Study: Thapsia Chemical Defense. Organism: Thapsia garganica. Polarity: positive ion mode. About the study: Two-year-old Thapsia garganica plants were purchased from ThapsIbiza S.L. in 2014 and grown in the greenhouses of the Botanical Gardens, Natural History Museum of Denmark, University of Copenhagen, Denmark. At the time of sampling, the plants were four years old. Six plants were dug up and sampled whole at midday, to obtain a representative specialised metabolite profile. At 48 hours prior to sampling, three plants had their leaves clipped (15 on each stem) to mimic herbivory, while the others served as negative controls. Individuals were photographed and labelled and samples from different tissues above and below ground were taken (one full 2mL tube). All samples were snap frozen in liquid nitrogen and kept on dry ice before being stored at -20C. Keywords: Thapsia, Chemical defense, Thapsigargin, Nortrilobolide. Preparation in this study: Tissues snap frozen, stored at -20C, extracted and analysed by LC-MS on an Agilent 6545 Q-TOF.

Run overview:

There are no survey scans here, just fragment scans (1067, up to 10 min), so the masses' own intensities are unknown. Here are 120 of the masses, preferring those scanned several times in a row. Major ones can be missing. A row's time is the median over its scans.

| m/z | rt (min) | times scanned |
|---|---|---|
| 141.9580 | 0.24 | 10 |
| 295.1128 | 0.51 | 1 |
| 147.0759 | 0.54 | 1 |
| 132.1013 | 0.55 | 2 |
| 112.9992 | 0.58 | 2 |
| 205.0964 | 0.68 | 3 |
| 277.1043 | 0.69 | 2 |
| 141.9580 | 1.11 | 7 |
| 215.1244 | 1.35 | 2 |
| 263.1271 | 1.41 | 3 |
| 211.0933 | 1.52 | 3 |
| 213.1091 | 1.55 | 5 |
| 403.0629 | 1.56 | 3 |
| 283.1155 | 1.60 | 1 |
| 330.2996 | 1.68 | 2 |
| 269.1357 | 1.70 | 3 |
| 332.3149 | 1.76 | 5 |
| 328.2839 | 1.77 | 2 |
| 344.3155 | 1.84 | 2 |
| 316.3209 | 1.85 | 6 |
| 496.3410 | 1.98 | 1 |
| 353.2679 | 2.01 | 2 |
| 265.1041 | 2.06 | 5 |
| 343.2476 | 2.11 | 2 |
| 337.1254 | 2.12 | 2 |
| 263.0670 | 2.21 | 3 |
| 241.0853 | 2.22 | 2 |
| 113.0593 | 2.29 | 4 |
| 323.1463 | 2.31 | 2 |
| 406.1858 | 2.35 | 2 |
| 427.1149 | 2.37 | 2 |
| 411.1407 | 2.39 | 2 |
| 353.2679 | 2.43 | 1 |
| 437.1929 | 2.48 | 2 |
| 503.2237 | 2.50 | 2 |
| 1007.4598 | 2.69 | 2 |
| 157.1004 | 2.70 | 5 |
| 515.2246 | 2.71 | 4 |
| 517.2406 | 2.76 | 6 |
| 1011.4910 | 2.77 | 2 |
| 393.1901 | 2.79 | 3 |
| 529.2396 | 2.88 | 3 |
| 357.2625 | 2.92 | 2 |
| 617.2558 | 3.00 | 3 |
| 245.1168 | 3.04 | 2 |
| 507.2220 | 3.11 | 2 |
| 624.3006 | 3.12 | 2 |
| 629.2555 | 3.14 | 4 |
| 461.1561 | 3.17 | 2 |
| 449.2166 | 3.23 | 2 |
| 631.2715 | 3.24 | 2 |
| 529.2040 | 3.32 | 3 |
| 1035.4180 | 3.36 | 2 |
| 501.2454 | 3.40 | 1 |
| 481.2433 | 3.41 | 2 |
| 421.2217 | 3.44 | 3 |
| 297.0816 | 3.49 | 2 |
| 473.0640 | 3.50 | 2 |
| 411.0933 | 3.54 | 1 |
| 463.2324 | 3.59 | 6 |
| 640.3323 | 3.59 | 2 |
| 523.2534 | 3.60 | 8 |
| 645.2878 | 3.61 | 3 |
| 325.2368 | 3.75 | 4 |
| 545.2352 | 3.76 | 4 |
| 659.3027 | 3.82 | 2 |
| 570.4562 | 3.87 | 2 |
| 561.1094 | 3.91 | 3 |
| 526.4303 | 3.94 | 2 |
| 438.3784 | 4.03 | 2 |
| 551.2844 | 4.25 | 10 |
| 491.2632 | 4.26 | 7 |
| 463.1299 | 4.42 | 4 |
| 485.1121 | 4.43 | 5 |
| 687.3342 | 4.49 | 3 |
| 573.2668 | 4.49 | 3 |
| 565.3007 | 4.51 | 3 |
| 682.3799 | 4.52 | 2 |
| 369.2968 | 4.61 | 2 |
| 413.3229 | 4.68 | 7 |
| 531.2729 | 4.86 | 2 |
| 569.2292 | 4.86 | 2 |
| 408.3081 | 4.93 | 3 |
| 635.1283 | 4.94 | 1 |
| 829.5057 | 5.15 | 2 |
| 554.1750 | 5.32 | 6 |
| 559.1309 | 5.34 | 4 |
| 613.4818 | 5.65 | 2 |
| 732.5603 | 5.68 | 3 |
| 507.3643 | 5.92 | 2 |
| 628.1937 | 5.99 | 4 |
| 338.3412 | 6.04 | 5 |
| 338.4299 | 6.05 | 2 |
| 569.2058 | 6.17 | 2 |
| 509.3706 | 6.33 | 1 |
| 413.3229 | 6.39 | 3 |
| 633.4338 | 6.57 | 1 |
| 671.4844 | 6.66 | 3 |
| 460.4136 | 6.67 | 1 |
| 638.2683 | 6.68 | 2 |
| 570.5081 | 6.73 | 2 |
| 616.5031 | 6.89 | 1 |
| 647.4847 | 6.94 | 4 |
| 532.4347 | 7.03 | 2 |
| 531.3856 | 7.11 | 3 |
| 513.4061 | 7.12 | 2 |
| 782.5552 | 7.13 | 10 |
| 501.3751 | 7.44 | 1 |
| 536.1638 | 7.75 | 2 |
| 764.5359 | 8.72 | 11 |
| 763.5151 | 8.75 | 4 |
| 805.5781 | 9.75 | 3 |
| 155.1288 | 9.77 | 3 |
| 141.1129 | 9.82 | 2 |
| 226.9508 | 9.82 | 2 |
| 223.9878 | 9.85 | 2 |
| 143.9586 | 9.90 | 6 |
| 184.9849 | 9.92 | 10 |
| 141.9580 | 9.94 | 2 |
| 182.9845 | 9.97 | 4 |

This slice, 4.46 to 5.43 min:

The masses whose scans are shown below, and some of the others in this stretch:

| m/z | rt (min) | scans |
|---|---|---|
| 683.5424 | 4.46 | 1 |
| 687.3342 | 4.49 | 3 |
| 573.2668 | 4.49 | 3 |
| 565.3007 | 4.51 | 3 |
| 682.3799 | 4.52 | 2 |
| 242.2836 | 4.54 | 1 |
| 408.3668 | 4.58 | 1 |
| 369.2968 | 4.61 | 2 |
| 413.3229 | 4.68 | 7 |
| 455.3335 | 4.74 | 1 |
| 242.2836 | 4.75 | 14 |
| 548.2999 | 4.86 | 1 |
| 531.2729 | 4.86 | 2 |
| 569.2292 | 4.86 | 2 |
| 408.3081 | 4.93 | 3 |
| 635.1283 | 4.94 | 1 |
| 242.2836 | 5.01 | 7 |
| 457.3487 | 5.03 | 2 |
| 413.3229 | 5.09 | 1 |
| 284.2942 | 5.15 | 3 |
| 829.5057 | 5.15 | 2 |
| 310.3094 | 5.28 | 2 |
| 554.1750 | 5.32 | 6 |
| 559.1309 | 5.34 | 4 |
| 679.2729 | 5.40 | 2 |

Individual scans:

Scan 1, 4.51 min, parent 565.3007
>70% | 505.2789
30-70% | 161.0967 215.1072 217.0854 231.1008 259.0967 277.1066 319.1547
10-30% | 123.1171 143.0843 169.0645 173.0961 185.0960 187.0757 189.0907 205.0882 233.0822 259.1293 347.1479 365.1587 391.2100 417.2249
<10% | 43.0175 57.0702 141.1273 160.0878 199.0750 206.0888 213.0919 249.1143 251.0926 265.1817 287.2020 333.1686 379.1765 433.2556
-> Ion C30H45O10+, likely [M+H]+ of C30H44O10; structure open.
Annotated peaks:
505.2789 C28H41O8+
433.2556 C25H37O6+
417.2249 C24H33O6+
391.2100 C22H31O6+
379.1765 C20H27O7+
365.1587 C19H25O7+
347.1479 C19H23O6+
333.1686 C19H25O5+
319.1547 C18H23O5+
277.1066 C15H17O5+
259.0967 C15H15O4+
251.0926 C13H15O5+
231.1008 C14H15O3+
217.0854 C13H13O3+
215.1072 C14H15O2+
213.0919 C14H13O2+
199.0750 C13H11O2+
189.0907 C12H13O2+
187.0757 C12H11O2+
185.0960 C13H13O+
173.0961 C12H13O+
169.0645 C12H9O+
161.0967 C11H13O+
143.0843 C11H11+
141.1273 C9H17O+
123.1171 C9H15+
57.0702 C4H9+
43.0175 C2H3O+

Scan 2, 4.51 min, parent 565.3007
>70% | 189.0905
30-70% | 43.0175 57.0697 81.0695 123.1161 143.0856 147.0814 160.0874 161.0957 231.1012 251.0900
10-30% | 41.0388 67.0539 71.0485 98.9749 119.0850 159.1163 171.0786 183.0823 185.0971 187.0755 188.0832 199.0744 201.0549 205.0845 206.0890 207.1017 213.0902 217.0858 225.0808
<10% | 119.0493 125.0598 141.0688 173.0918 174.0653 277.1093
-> Composition C30H45O10+; not identified further.
Annotated peaks:
251.0900 C13H15O5+
231.1012 C14H15O3+
217.0858 C13H13O3+
213.0902 C14H13O2+
207.1017 C12H15O3+
205.0845 C12H13O3+
201.0549 C12H9O3+
199.0744 C13H11O2+
189.0905 C12H13O2+
188.0832 C12H12O2+•
187.0755 C12H11O2+
161.0957 C11H13O+
160.0874 C11H12O+•
159.1163 C12H15+
143.0856 C11H11+
141.0688 C11H9+
125.0598 C7H9O2+
123.1161 C9H15+
119.0850 C9H11+
119.0493 C8H7O+
81.0695 C6H9+
71.0485 C4H7O+
67.0539 C5H7+
57.0697 C4H9+
43.0175 C2H3O+
41.0388 C3H5+

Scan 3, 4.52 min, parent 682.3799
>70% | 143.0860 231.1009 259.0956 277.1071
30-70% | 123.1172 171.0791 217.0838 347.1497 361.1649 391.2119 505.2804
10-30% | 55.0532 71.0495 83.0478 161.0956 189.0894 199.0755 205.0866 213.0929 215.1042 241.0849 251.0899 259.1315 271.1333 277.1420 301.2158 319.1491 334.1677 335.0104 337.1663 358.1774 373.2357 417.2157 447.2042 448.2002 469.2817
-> Ion C35H56NO12+, likely [M+NH4]+ of C35H52O12; structure open.
Possible structures for C35H52O12 [M+NH4]+ (probability):
CC=C(C)C(=O)OC1C(C)=C2C(C1OC(=O)CCCCCCC)C(C)(OC(C)=O)CC(OC(=O)C(C)CC)C1(O)C2OC(=O)C1(C)O 0.06
CC=C(C)C(=O)OC1C(C)=C2C(C1OC(=O)CCCC(C)CC)C(C)(OC(C)=O)CC(OC(=O)C(C)CC)C1(O)C2OC(=O)C1(C)O 0.05
other 0.89
Annotated peaks:
505.2804 C28H41O8+
417.2157 C23H31NO6+•
391.2119 C22H31O6+
373.2357 C23H33O4+
361.1649 C20H25O6+
358.1774 C24H24NO2+
347.1497 C19H23O6+
337.1663 C21H23NO3+•
335.0104 C10H9NO12+•
319.1491 C25H19+
301.2158 C20H29O2+
277.1420 C16H21O4+
277.1071 C15H17O5+
271.1333 C17H19O3+
259.1315 C16H19O3+
259.0956 C15H15O4+
251.0899 C13H15O5+
241.0849 C15H13O3+
231.1009 C14H15O3+
217.0838 C13H13O3+
205.0866 C12H13O3+
199.0755 C13H11O2+
189.0894 C12H13O2+
171.0791 C12H11O+
161.0956 C11H13O+
143.0860 C11H11+
123.1172 C9H15+
83.0478 C5H7O+
71.0495 C4H7O+
55.0532 C4H7+

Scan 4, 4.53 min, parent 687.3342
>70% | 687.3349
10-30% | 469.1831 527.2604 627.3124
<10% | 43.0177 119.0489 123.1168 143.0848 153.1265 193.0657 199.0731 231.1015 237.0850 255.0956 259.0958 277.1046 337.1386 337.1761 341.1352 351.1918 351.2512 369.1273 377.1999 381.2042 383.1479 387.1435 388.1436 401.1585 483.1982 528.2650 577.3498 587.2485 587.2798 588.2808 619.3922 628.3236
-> Elutes with scan 3, and the two masses fit one molecule, C35H52O12, as [M+NH4]+ there and [M+Na]+ here. That would make the ion C35H52NaO12+.
Possible structures for C35H52O12 [M+Na]+ (probability):
CC=C(C)C(=O)OC1C(C)=C2C(C1OC(=O)CCCCCCC)C(C)(OC(C)=O)CC(OC(=O)C(C)CC)C1(O)C2OC(=O)C1(C)O 0.09
CC=C(C)C(=O)OC1C(C)=C2C(C1OC(=O)CCCCC(C)CC)C(C)(OC(C)=O)CC(OC(=O)CCC)C1(O)C2OC(=O)C1(C)O (in silico) 0.08
CC=C(C)C(=O)OC1C(C)=C2C(C1OC(=O)CCCC(C)CC)C(C)(OC(C)=O)CC(OC(=O)C(C)CC)C1(O)C2OC(=O)C1(C)O 0.05
other 0.78
Annotated peaks:
687.3349 precursor
627.3124 C33H48NaO10+
587.2485 C29H40NaO11+
483.1982 C25H32NaO8+
469.1831 C24H30NaO8+
387.1435 C21H23O7+
337.1761 C20H26NaO3+
337.1386 C19H22NaO4+
259.0958 C15H15O4+
231.1015 C14H15O3+
199.0731 C11H12NaO2+
193.0657 C14H9O+
153.1265 C10H17O+
143.0848 C11H11+
123.1168 C9H15+
119.0489 C8H7O+
43.0177 C2H3O+

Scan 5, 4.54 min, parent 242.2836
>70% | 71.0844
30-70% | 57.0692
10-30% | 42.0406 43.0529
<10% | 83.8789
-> Composition C16H36N+; not identified further.
Annotated peaks:
71.0844 C5H11+
57.0692 C4H9+
43.0529 C3H7+

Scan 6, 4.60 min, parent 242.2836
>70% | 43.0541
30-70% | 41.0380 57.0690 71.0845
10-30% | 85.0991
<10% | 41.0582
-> Composition C16H36N+; not identified further. Likely class: Organonitrogen compounds.
Annotated peaks:
71.0845 C5H11+
57.0690 C4H9+
43.0541 C3H7+
41.0380 C3H5+

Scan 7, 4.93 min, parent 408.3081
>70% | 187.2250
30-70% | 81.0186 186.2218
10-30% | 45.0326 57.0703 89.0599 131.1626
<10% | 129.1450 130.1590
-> Low-mass fragments fit 130.1590 C8H20N+, 89.0599 C4H9O2+, 57.0703 C4H9+, 45.0326 C2H5O+. No formula scored well. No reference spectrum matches.

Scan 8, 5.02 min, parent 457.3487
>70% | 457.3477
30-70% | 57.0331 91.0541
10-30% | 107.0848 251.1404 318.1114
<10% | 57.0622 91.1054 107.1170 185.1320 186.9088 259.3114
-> Ion formula probably C26H49O6+. This scan alone may not settle the call.
Possible structures for C26H48O6 [M+H]+ (probability):
CC(C)CCCCCCCOC(=O)OC1CCC(OC(=O)OCCCCCC(C)C)CC1 0.14
CC(C)CCCCCCCCOC(=O)OC1CCC(OC(=O)OCCCCC(C)C)CC1 0.03
CC(C)CCCCCCOC(=O)OC1CCC(OC(=O)OCCCCCCC(C)C)CC1 0.03
other 0.80
Annotated peaks:
457.3477 precursor
185.1320 C14H17+
107.0848 C8H11+
91.0541 C7H7+
57.0331 C3H5O+

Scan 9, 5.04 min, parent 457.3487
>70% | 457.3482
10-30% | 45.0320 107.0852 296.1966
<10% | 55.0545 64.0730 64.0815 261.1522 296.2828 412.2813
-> Ion formula probably C26H49O6+. This scan alone may not settle the call.
Possible structures for C26H48O6 [M+H]+ (probability):
CC(C)CCCCCCCOC(=O)OC1CCC(OC(=O)OCCCCCC(C)C)CC1 0.16
CC(C)CCCCCCCCOC(=O)OC1CCC(OC(=O)OCCCCC(C)C)CC1 0.04
CC(C)CCCCCCOC(=O)OC1CCC(OC(=O)OCCCCCCC(C)C)CC1 0.04
other 0.76
Annotated peaks:
457.3482 precursor
296.1966 C17H28O4+•
107.0852 C8H11+
55.0545 C4H7+

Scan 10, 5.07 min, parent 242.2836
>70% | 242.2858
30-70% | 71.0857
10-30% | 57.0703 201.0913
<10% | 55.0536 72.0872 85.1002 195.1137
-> Formula candidates: C16H36N+, score 0.86. Under C16H36N+: assigned ions: 85.1002 C6H13+, 71.0857 C5H11+, 57.0703 C4H9+, 55.0536 C4H7+. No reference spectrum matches.

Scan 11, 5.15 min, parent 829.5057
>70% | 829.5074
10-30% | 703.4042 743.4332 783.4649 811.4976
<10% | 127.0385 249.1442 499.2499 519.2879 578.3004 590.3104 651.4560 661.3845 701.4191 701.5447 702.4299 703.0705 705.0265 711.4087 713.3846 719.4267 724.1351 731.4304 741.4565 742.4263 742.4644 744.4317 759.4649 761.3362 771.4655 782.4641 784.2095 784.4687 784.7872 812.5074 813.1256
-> Mass differences fit H2O to 811.4976, C2H6O to 783.4649. No formula scored well. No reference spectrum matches.

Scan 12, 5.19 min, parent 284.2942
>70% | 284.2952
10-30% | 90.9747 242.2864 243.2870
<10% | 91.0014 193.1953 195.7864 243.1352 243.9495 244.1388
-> Ion formula probably C18H38NO+.

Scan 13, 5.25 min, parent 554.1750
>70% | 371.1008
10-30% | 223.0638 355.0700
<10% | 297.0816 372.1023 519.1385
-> Reads as siloxane background ion.

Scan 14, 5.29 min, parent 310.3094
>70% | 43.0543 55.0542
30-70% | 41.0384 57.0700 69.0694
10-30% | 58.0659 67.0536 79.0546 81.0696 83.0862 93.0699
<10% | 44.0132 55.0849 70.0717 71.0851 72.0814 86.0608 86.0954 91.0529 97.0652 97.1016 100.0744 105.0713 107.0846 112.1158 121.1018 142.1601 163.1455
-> Tentatively the lipid FA 20:1 amide (C20H39NO, [M+H]+).
Annotated peaks:
121.1018 C9H13+
107.0846 C8H11+
100.0744 C5H10NO+
97.1016 C7H13+
97.0652 C6H9O+
93.0699 C7H9+
91.0529 C7H7+
86.0954 C5H12N+
86.0608 C4H8NO+
83.0862 C6H11+
81.0696 C6H9+
79.0546 C6H7+
71.0851 C5H11+
69.0694 C5H9+
67.0536 C5H7+
58.0659 C3H8N+
57.0700 C4H9+
55.0542 C4H7+
44.0132 CH2NO+
43.0543 C3H7+
41.0384 C3H5+

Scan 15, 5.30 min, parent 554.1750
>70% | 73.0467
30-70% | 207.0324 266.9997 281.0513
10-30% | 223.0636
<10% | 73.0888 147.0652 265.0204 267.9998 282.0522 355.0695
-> Reads as siloxane background ion.

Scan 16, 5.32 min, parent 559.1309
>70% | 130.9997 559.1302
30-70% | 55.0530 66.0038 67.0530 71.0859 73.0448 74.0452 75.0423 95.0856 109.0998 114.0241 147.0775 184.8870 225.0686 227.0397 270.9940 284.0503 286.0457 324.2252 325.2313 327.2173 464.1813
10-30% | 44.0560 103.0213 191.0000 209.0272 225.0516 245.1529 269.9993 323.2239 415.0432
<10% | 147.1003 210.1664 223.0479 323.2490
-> Low-mass fragments fit 95.0856 C7H11+, 71.0859 C5H11+, 55.0530 C4H7+. No formula scored well. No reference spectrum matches.

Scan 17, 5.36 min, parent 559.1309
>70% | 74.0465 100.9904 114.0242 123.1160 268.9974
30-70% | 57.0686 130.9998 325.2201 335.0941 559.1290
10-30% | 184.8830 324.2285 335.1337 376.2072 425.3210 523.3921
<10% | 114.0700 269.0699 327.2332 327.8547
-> Low-mass fragments fit 123.1160 C9H15+, 57.0686 C4H9+. No formula scored well. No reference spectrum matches.

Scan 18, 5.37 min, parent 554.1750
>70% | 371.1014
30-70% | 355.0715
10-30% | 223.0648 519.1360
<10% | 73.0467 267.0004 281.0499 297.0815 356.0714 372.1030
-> Reads as siloxane background ion.

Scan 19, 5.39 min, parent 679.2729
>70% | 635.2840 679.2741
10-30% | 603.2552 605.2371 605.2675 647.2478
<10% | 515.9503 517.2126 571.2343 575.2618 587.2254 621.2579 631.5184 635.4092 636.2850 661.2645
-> Mass differences fit CH4O to 647.2478, CO2 to 635.2840. Formula candidates: C25H47N2O19+, score 0.20. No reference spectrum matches.

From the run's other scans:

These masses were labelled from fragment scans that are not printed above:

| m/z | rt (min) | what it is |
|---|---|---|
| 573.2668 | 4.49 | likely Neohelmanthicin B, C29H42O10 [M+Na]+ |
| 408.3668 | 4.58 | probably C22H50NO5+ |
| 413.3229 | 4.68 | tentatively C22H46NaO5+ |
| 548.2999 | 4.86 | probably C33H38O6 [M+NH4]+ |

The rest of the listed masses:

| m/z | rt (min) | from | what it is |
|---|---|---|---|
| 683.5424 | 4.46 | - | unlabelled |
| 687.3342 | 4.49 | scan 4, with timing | probably [M+Na]+ of the molecule that gives 682.3799 (C35H52O12) |
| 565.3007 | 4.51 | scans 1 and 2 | probably C30H44O10 [M+H]+ |
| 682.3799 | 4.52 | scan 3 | probably C35H52O12 [M+NH4]+ |
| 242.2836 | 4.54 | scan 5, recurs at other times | C16H36N+ (perhaps background, or a peak's tail) |
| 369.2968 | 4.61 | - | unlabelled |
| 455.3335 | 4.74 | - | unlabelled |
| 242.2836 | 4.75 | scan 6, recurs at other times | C16H36N+ (perhaps background, or a peak's tail) |
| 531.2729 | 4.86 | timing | probably [M+H]+ of the molecule that gives 548.2999 (C33H38O6) |
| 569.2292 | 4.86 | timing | probably [M+K]+ of the molecule that gives 548.2999 (C33H38O6) |
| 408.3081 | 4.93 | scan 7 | unlabelled |
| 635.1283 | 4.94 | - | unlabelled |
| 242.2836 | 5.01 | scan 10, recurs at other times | unlabelled (perhaps background, or a peak's tail) |
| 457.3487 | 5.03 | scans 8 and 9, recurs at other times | tentatively C26H49O6+ (perhaps background, or a peak's tail) |
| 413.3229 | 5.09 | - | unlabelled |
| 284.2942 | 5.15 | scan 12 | tentatively C18H38NO+ |
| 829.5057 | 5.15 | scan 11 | unlabelled |
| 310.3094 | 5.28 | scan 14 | tentatively FA 20:1 amide, C20H39NO [M+H]+ |
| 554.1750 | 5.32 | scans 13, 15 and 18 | probably a siloxane background ion |
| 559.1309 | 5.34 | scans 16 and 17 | unlabelled |
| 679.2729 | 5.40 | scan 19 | unlabelled |

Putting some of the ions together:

- At 4.52 min, 2 masses probably come from one molecule, C35H52O12: 682.3799 [M+NH4]+ and 687.3342 [M+Na]+.
- At 4.86 min, 3 masses probably come from one molecule, C33H38O6: 548.2999 [M+NH4]+, 531.2729 [M+H]+ and 569.2292 [M+K]+.